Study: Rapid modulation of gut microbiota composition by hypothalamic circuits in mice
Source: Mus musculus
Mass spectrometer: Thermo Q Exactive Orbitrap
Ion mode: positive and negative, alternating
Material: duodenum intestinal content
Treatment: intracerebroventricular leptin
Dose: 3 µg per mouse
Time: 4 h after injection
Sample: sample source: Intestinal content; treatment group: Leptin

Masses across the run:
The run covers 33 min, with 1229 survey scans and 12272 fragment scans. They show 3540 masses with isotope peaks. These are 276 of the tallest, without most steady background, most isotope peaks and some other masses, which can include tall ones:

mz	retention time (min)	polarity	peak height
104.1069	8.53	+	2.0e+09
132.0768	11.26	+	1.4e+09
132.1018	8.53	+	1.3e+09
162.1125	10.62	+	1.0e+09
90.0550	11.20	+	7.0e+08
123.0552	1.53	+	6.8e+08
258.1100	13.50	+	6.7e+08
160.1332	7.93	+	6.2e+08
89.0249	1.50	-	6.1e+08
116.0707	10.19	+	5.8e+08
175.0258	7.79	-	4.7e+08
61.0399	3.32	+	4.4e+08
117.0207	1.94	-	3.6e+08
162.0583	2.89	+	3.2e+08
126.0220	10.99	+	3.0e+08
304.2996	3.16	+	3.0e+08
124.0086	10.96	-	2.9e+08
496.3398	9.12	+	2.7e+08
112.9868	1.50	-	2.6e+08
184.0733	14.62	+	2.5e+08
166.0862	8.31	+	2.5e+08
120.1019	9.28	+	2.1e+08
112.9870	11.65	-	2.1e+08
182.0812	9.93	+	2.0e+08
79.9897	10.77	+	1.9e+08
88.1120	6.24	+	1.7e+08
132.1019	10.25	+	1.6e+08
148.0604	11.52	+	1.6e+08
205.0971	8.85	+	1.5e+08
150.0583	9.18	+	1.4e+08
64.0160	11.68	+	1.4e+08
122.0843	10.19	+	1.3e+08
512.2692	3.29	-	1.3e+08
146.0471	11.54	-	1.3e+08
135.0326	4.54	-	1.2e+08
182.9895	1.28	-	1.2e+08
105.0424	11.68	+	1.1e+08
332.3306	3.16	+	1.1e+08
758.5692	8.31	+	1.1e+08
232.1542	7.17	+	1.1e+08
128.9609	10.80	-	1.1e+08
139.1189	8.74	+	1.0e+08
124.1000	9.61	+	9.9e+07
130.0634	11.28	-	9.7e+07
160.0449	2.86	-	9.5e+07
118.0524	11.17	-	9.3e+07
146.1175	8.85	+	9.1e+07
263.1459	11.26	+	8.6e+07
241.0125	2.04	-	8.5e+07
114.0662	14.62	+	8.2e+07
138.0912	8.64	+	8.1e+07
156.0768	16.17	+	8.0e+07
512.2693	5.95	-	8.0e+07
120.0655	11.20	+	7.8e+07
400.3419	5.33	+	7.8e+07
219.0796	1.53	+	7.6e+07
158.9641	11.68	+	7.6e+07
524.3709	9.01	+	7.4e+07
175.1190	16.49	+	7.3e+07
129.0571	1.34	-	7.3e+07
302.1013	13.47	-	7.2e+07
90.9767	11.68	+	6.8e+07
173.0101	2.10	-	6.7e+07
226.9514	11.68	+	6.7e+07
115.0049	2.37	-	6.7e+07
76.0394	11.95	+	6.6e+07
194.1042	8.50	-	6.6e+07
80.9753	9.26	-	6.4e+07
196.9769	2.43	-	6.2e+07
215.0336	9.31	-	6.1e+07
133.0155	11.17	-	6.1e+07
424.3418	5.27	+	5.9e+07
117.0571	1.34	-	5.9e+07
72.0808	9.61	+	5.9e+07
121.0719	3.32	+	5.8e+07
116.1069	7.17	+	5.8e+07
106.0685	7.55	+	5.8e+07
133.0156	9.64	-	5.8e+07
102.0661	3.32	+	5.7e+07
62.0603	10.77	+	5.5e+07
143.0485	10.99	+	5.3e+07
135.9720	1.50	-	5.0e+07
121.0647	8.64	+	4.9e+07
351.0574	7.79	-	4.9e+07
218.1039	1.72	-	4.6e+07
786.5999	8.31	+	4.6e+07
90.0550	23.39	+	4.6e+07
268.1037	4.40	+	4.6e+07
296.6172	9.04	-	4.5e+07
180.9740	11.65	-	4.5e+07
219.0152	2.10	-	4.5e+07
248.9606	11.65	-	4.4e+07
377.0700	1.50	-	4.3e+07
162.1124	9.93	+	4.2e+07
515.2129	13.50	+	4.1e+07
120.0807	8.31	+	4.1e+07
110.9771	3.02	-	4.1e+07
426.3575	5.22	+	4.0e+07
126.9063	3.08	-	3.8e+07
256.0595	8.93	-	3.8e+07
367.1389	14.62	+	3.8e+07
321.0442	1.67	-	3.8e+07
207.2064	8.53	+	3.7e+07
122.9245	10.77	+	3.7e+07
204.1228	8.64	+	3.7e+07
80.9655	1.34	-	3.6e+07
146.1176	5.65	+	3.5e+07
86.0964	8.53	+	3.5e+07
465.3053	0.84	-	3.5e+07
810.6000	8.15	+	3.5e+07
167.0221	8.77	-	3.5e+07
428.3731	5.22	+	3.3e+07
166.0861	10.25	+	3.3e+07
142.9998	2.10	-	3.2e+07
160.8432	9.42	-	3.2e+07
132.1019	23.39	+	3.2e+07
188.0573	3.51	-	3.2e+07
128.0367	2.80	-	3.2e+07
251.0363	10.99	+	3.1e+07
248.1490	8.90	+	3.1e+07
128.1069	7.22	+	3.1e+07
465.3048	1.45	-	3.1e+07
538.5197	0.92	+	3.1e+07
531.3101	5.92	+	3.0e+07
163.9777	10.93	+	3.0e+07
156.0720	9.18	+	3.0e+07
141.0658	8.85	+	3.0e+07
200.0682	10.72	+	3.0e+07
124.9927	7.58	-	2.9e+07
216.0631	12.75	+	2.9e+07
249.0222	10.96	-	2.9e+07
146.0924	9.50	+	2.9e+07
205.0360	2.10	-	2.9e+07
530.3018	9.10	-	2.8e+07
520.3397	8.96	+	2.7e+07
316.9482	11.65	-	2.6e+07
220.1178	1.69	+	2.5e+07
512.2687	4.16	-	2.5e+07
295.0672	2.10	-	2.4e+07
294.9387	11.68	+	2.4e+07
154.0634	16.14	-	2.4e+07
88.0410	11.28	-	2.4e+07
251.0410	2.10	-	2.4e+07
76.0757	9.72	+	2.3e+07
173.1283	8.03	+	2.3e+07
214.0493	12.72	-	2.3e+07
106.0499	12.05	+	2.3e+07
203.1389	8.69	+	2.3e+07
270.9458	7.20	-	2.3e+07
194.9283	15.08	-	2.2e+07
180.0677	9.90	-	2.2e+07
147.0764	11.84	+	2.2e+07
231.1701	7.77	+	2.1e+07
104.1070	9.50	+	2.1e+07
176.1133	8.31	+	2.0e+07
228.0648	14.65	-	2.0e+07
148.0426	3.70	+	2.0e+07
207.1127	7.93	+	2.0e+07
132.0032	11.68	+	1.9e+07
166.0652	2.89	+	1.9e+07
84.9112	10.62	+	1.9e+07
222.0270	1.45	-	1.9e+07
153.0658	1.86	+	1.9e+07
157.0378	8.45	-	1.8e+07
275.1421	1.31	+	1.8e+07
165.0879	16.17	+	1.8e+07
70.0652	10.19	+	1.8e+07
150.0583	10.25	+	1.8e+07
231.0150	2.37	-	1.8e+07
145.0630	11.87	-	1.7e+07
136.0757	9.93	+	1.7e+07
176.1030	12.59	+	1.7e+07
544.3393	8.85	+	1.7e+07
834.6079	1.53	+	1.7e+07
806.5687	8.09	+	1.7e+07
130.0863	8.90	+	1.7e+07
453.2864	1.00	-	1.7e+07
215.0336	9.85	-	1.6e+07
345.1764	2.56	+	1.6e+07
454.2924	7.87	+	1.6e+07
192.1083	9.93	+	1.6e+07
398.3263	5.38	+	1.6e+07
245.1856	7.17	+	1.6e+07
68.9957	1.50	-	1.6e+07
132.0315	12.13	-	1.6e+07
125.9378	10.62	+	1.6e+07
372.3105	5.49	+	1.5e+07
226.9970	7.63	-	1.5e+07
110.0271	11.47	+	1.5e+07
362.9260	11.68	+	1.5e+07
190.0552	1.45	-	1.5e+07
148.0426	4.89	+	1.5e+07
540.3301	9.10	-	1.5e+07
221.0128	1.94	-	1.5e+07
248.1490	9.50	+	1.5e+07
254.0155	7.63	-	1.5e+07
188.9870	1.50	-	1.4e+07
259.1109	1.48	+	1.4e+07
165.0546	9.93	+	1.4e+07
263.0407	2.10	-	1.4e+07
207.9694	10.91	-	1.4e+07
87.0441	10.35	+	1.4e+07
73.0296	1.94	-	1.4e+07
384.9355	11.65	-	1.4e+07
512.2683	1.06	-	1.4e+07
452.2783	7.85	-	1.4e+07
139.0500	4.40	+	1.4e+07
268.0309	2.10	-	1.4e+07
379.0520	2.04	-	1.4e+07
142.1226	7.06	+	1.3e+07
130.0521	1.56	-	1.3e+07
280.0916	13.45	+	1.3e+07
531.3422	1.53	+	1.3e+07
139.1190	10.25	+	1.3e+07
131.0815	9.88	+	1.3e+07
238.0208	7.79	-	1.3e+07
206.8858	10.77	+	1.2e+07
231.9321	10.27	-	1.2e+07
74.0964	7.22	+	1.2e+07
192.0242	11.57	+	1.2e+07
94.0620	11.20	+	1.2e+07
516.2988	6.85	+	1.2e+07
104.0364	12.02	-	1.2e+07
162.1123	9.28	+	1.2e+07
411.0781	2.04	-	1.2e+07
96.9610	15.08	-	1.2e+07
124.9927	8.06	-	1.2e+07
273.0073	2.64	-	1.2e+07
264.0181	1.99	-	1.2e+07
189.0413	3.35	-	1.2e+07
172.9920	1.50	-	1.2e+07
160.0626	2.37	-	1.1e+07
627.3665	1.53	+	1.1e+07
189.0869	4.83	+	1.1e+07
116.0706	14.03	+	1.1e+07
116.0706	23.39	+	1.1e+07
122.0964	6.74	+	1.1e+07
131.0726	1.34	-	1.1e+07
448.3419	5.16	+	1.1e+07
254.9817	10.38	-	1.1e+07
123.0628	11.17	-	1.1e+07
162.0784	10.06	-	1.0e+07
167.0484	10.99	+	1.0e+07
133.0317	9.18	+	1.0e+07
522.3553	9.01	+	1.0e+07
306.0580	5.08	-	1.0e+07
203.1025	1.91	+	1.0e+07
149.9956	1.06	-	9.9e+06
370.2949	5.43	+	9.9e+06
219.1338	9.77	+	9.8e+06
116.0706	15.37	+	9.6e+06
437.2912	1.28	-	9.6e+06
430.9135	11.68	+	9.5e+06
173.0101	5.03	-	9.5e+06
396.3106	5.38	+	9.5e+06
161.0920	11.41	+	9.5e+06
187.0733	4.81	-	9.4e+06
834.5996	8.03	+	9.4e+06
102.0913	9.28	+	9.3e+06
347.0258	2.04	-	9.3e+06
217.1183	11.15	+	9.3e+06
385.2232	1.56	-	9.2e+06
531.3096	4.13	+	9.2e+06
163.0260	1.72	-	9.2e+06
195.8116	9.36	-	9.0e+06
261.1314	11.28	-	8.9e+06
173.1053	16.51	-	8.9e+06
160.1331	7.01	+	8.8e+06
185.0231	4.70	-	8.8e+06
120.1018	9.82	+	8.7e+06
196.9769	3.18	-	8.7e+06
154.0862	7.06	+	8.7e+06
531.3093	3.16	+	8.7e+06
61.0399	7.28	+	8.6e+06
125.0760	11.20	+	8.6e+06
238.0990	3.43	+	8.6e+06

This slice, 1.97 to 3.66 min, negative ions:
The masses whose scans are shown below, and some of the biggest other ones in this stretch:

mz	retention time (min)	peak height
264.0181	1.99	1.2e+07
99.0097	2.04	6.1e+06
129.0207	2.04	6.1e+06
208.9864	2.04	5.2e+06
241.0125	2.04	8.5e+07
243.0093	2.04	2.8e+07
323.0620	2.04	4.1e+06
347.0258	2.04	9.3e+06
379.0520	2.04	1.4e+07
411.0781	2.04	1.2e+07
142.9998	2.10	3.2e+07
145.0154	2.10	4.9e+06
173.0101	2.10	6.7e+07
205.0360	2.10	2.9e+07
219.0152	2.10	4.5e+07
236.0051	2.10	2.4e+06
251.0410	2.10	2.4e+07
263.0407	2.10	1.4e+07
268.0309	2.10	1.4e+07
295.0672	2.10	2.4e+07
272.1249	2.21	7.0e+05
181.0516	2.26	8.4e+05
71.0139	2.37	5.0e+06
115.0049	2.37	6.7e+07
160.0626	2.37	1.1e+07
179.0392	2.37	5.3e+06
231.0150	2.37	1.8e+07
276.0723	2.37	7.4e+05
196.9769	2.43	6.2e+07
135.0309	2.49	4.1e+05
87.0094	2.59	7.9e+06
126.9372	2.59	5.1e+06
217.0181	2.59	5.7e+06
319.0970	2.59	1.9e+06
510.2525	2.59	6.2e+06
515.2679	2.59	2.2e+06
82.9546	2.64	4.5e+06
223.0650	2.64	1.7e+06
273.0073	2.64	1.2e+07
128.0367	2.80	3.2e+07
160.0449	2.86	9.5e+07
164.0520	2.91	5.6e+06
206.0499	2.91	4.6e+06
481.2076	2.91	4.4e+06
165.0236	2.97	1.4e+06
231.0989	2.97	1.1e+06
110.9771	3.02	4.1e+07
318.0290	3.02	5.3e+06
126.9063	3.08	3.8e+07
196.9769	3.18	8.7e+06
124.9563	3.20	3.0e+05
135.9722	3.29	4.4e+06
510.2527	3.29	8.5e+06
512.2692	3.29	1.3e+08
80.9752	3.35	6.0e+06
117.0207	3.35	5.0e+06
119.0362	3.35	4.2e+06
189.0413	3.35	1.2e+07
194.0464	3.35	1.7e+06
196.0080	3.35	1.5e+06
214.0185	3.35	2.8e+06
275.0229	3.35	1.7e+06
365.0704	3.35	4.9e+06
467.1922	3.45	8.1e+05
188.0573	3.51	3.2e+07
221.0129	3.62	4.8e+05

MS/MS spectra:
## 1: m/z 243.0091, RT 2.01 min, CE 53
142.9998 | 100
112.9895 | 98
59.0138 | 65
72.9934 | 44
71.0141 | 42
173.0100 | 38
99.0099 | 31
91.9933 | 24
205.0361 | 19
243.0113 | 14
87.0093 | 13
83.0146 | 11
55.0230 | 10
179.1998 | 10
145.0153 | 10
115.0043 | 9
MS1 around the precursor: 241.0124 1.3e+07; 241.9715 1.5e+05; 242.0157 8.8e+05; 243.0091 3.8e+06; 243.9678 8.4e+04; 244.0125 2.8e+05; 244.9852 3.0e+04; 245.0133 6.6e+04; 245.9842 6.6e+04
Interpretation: Low-mass fragments fit 87.0093 C3H3O3-, 72.9934 C2HO3-, 71.0141 C3H3O2-, 59.0138 C2H3O2-. Formula: undetermined. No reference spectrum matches.

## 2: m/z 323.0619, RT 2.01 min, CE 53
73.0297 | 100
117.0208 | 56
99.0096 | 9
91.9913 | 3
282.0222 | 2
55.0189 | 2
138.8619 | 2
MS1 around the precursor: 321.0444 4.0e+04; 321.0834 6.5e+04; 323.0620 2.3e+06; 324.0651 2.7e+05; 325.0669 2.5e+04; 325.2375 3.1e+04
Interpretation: Tentative composition C11H15O11-. Another ion of the same compound would help confirm this. (p = 0.88).
Peak assignments: 73.0297 C3H5O2-; 99.0096 C4H3O3-

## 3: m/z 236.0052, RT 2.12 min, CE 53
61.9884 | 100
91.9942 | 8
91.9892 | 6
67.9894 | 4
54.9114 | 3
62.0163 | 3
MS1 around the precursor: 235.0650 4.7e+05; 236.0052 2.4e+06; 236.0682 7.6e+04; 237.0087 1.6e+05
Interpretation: Candidate ion formulas, none certain: C7H10NO4S2-, score 0.47; C6H6NO9-, score 0.27. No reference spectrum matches.

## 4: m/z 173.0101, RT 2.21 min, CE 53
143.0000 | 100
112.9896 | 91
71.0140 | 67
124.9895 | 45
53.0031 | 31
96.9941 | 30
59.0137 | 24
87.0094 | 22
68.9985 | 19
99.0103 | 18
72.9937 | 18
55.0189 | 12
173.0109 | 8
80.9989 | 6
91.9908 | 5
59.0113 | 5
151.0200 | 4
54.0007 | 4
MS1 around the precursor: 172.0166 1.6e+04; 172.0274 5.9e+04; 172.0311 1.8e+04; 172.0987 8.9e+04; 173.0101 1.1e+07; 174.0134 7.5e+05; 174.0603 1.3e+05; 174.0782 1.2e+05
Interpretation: Losses from the precursor: CH2O to 143.0000, C2H4O2 to 112.9896, C2H2O3 to 99.0103, C3H2O3 to 87.0094. Low-mass fragments fit 71.0140 C3H3O2-, 59.0137 C2H3O2-, 55.0189 C3H3O-. Formula: undetermined. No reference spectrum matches.

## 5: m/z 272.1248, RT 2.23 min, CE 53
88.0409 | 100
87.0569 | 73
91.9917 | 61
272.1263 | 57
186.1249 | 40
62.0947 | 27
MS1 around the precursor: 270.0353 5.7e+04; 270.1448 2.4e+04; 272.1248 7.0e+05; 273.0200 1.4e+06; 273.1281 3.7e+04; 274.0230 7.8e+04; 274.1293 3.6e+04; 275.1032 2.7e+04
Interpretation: [M-H]- of C11H19N3O5; a weak lead is CC(=O)NC(C)C(=O)NC(C)C(=O)NC(C)C(=O)O or something close to it. (p = 0.69).
Peak assignments: 87.0569 C3H7N2O- (loss of C8H11NO4); 88.0409 C3H6NO2- (loss of C8H12N2O3); 186.1249 C8H16N3O2- (loss of C3H2O3); 272.1263 C11H18N3O5- precursor

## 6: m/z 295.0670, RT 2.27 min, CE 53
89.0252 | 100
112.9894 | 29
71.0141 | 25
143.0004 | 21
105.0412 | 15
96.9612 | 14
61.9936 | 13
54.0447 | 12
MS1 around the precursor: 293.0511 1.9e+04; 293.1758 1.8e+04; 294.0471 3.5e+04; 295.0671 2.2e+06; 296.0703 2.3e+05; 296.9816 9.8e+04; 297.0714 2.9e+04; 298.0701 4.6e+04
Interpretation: Tentative composition C10H15O10-. A better scan would help confirm this. (p = 0.86).
Peak assignments: 71.0141 C3H3O2-; 89.0252 C3H5O3-

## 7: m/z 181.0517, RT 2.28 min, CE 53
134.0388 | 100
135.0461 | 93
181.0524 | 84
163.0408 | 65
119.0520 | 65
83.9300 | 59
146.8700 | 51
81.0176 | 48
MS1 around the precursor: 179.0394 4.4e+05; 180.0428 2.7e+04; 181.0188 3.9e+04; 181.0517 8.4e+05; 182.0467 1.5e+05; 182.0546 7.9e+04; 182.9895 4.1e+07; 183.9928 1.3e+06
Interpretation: Tentative composition C6H10FO5-. (p = 0.62).
Peak assignments: 119.0520 C5H8FO2- (loss of CH2O3); 135.0461 C5H8FO3- (loss of CH2O2); 163.0408 C6H8FO4- (loss of H2O); 181.0524 C6H10FO5- precursor

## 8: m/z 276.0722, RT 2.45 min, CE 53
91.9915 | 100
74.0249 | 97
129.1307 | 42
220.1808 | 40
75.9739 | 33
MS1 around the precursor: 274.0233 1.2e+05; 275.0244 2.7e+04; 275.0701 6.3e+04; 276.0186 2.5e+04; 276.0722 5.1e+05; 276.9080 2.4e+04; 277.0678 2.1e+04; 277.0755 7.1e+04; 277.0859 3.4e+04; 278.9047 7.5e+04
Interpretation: Tentative composition C10H14NO8-. A better scan would help confirm this. (p = 0.88).
Peak assignments: 74.0249 C2H4NO2-

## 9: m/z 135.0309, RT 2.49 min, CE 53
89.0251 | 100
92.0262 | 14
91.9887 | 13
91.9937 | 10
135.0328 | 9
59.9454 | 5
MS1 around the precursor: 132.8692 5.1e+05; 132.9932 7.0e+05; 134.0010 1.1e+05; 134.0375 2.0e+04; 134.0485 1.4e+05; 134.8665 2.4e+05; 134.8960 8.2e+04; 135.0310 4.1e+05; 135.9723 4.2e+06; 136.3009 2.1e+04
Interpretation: Losses from the precursor: HNCO to 92.0262, CH2O2 to 89.0251. Formula: undetermined. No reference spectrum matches.

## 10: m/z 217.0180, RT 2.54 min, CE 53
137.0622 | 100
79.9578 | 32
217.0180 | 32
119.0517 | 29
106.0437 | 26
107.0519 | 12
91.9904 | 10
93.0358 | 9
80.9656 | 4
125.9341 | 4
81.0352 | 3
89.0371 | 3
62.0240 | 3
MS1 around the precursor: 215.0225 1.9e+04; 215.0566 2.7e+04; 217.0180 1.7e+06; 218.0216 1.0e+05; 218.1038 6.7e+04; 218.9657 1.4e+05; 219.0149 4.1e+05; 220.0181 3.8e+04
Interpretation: Likely formula C8H10O5S ([M-H]-, ion C8H9O5S-).

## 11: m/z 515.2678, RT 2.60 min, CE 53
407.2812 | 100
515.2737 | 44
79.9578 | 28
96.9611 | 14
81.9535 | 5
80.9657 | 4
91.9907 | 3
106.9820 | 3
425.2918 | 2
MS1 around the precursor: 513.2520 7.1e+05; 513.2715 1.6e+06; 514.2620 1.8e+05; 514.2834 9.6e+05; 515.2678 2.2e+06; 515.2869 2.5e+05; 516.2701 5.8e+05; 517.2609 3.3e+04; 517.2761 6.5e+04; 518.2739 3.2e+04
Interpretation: Likely formula C26H44O8S ([M-H]-, ion C26H43O8S-). (p = 0.81). Likely class: Steroids and steroid derivatives.
Structure candidates for C26H44O8S [M-H]-, most likely first: 0.35 CC(CCC(=O)OCCS(=O)(=O)O)C1CCC2C3C(O)CC4CC(O)CCC4(C)C3CC(O)C12C; 0.06 CC(CCC(=O)OCCS(=O)(=O)O)C1CCC2C3C(O)C(O)C4CC(O)CCC4(C)C3CCC12C (in silico); 0.59 not listed
Peak assignments: 96.9611 HO4S-; 407.2812 C24H39O5- (loss of C2H4O3S); 515.2737 C26H43O8S- precursor

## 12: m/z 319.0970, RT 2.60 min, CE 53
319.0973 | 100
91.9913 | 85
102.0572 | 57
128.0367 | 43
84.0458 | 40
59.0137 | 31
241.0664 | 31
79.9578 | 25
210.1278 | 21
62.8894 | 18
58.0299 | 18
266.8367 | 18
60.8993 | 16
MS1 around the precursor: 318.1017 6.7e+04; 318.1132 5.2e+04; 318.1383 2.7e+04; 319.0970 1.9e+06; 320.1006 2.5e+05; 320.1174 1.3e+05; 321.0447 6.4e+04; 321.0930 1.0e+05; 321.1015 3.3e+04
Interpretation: Low-mass fragments fit 84.0458 C4H6NO-, 59.0137 C2H3O2-, 58.0299 C2H4NO-. Formula: undetermined. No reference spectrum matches.

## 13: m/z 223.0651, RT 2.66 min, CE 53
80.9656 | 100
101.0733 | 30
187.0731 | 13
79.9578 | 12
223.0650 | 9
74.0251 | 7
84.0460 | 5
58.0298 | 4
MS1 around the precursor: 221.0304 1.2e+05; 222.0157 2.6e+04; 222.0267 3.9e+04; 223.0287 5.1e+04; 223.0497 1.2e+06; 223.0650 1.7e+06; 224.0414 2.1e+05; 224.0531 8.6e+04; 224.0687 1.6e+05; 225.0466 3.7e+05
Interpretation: Low-mass fragments fit 84.0460 C4H6NO-. Formula: undetermined. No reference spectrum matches.

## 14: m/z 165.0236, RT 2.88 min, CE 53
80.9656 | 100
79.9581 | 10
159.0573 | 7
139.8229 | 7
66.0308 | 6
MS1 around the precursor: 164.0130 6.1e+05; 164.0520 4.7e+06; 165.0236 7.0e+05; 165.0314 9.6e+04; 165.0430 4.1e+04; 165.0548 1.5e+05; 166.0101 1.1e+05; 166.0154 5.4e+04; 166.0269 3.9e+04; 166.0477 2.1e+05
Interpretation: Reads as inorganic or metal-containing ion. (p = 0.65)

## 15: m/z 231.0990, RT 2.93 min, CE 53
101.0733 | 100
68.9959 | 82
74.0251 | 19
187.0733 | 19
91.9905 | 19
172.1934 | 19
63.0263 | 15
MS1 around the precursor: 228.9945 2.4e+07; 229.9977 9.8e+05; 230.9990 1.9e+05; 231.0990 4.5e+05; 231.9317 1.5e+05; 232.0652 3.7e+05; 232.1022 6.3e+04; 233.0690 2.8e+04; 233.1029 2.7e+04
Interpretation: Likely formula C9H16N2O5 ([M-H]-, ion C9H15N2O5-).

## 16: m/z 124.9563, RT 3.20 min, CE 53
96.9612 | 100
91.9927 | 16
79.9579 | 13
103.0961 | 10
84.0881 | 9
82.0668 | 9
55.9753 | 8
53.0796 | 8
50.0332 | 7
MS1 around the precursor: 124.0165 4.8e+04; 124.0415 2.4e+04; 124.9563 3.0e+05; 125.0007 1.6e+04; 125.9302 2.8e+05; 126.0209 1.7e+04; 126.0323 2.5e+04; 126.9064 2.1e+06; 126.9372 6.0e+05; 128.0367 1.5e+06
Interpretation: Losses from the precursor: CO to 96.9612. Formula: undetermined. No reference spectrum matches.

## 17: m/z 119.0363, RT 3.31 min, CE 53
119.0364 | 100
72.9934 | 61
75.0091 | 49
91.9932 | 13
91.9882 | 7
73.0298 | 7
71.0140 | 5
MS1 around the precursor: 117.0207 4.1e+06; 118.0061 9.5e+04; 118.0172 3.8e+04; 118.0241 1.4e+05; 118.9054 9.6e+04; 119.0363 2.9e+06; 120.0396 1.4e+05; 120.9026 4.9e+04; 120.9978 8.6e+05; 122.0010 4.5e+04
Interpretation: Losses from the precursor: CH2O2 to 73.0298, C2H6O to 72.9934. Low-mass fragments fit 75.0091 C2H3O3-, 73.0298 C3H5O2-, 72.9934 C2HO3-, 71.0140 C3H3O2-. Formula: undetermined. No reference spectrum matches.

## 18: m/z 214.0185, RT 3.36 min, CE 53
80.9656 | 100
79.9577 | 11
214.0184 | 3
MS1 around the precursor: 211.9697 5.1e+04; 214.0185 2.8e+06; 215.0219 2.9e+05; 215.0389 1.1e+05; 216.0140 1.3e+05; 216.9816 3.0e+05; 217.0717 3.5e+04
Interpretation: Likely formula C8H9NO4S ([M-H]-, ion C8H8NO4S-). (p = 0.81).
Peak assignments: 80.9656 HO3S- (loss of C8H7NO); 214.0184 C8H8NO4S- precursor

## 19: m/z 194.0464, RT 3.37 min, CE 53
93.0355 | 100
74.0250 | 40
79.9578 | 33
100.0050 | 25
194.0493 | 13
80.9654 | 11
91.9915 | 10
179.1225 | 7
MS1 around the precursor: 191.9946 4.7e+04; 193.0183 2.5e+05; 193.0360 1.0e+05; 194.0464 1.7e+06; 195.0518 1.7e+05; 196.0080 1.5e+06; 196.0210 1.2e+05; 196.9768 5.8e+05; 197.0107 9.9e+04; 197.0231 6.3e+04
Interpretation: The ion is C9H8NO4-. A better scan would help confirm this. (p = 0.90).
Peak assignments: 74.0250 C2H4NO2- (loss of C7H4O2); 93.0355 C6H5O- (loss of C3H3NO3); 100.0050 C3H2NO3- (loss of C6H6O)

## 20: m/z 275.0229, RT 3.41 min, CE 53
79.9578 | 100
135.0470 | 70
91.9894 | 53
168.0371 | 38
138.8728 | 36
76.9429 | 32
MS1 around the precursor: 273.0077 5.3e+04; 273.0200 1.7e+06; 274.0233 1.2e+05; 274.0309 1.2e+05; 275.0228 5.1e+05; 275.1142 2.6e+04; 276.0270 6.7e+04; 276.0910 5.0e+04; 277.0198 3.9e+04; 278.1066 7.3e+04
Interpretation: The ion is C10H11O7S-. A better scan would help confirm this. Some main peaks are unassigned, so the spectrum may be mixed.

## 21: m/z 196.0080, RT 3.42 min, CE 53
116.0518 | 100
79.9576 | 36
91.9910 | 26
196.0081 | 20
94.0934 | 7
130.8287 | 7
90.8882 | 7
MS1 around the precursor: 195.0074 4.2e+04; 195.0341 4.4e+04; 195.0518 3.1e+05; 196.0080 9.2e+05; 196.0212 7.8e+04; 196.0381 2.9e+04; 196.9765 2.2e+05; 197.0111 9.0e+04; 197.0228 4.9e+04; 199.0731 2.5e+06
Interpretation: Tentative composition C8H6NO3S-. Another ion of the same compound would help confirm this.

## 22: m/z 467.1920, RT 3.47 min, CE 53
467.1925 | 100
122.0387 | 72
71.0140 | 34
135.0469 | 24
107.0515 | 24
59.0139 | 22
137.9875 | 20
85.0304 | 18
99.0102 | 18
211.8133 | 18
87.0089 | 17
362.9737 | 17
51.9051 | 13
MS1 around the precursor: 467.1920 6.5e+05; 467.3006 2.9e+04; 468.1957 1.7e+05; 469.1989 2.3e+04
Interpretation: Low-mass fragments fit 87.0089 C3H3O3-, 71.0140 C3H3O2-, 59.0139 C2H3O2-. Formula: undetermined. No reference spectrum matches.

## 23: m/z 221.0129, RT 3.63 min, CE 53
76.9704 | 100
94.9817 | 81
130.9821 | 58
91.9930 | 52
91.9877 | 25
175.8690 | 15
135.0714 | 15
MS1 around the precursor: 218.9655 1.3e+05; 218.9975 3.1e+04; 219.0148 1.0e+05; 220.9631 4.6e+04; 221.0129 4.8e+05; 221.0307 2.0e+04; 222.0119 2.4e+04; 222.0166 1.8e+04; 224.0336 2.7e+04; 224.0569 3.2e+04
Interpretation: Reads as inorganic or metal-containing ion. (p = 0.80)

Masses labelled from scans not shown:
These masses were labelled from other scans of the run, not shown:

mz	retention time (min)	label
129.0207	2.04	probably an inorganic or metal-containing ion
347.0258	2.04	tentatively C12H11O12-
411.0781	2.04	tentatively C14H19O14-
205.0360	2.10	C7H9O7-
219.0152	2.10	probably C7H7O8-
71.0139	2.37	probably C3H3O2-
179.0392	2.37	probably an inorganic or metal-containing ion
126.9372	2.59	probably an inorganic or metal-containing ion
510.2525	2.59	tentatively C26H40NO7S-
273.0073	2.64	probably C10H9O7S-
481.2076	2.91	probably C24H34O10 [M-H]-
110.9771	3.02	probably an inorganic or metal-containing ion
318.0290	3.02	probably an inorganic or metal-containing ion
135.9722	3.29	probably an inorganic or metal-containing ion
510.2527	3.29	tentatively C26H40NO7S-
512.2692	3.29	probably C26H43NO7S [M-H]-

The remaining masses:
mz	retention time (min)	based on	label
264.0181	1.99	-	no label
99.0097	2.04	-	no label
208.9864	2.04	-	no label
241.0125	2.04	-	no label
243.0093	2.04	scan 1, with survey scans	probably an isotope peak of 241.0125
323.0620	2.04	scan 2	tentatively C11H15O11-
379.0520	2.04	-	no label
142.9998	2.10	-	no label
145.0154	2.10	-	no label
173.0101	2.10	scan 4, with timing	probably [M-H]- of the molecule that gives 219.0152 (C6H6O6)
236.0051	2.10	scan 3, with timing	probably [M+NO3]- of the molecule that gives 219.0152 (C6H6O6)
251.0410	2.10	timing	probably [M+HCOO]- of the molecule that gives 205.0360 (C7H10O7)
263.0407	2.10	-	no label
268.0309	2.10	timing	probably [M+NO3]- of the molecule that gives 205.0360 (C7H10O7)
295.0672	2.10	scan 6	tentatively C10H15O10-
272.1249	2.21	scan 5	tentatively CC(=O)NC(C)C(=O)NC(C)C(=O)NC(C)C(=O)O or an isomer, C11H19N3O5 [M-H]-
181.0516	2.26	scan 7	tentatively C6H10FO5-
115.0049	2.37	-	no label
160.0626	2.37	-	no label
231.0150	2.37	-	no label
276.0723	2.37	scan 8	tentatively C10H14NO8-
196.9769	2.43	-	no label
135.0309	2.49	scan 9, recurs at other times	no label (perhaps background, or a peak's tail)
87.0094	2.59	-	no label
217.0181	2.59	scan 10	probably C8H10O5S [M-H]-
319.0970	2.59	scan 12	no label
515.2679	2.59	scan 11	probably C26H44O8S [M-H]-
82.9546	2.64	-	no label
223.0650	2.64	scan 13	no label
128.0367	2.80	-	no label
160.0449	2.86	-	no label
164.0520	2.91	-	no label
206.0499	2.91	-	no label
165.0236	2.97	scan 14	probably an inorganic or metal-containing ion
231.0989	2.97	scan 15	probably C9H16N2O5 [M-H]-
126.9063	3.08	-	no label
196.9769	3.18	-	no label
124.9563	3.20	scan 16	no label
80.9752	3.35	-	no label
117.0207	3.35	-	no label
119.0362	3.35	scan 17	no label
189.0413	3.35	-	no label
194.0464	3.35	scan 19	probably C9H8NO4-
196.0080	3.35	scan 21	tentatively C8H6NO3S-
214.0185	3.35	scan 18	probably C8H9NO4S [M-H]-
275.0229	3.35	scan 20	probably C10H11O7S- (the spectrum may be mixed)
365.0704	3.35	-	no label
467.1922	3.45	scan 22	no label
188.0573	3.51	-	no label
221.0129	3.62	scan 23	probably an inorganic or metal-containing ion

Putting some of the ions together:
- At 2.10 min, 3 masses probably come from one molecule, C6H6O6: 219.0152 [M+HCOO]-, 173.0101 [M-H]- and 236.0051 [M+NO3]-.
- At 2.10 min, 3 masses probably come from one molecule, C7H10O7: 205.0360 [M-H]-, 251.0410 [M+HCOO]- and 268.0309 [M+NO3]-.